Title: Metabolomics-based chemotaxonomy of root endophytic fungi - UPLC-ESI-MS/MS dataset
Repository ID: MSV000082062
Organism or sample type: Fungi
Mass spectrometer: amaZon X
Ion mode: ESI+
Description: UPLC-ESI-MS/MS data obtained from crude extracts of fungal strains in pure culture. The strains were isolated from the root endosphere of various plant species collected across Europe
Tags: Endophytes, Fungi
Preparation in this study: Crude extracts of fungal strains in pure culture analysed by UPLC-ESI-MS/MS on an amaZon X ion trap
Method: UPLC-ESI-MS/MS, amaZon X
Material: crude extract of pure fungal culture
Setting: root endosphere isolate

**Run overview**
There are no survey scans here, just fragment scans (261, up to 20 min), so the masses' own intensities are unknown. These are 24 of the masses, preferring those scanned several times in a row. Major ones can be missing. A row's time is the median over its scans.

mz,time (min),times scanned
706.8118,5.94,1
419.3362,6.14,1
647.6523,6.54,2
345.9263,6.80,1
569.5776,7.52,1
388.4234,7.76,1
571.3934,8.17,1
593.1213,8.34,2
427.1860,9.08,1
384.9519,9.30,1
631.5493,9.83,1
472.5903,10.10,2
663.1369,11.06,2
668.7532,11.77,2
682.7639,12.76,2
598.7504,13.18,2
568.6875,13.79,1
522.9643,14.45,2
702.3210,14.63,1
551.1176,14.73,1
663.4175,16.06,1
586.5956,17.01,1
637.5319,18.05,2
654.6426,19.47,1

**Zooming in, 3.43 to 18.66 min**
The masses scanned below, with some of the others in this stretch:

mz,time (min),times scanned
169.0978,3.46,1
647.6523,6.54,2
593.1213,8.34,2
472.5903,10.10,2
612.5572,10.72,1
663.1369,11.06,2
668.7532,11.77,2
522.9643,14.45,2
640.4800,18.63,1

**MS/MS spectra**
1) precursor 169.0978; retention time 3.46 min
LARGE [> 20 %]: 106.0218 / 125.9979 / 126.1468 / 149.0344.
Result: Tentative composition C8H13N2O2+. Much of the strong signal is not assigned to this ion.

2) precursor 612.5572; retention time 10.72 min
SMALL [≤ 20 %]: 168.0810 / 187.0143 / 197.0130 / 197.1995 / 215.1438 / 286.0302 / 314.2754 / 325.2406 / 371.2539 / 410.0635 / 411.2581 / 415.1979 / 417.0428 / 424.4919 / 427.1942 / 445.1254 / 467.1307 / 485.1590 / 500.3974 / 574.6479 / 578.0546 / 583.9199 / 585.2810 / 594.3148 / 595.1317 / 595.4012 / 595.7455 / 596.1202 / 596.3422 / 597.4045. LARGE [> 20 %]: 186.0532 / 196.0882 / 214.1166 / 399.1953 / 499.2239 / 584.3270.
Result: Tentative composition C37H74NO5+. Much of the strong signal is not assigned to this ion.

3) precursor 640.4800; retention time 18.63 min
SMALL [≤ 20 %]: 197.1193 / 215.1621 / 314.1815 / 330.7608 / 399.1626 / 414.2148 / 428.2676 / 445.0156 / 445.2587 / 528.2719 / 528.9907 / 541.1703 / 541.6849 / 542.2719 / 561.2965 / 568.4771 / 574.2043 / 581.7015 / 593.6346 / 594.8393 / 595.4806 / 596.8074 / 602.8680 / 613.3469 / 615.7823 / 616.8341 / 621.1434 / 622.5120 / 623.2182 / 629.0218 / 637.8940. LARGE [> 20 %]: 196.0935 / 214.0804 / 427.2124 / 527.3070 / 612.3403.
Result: Tentative composition C36H66NO8+. Much of the strong signal is not assigned to this ion.

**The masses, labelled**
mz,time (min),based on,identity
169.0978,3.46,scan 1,tentatively C8H13N2O2+ (the spectrum may be mixed)
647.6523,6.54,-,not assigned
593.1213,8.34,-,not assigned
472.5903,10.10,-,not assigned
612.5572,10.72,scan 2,tentatively C37H74NO5+ (the spectrum may be mixed)
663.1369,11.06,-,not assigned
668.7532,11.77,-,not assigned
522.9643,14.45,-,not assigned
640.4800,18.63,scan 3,tentatively C36H66NO8+ (the spectrum may be mixed)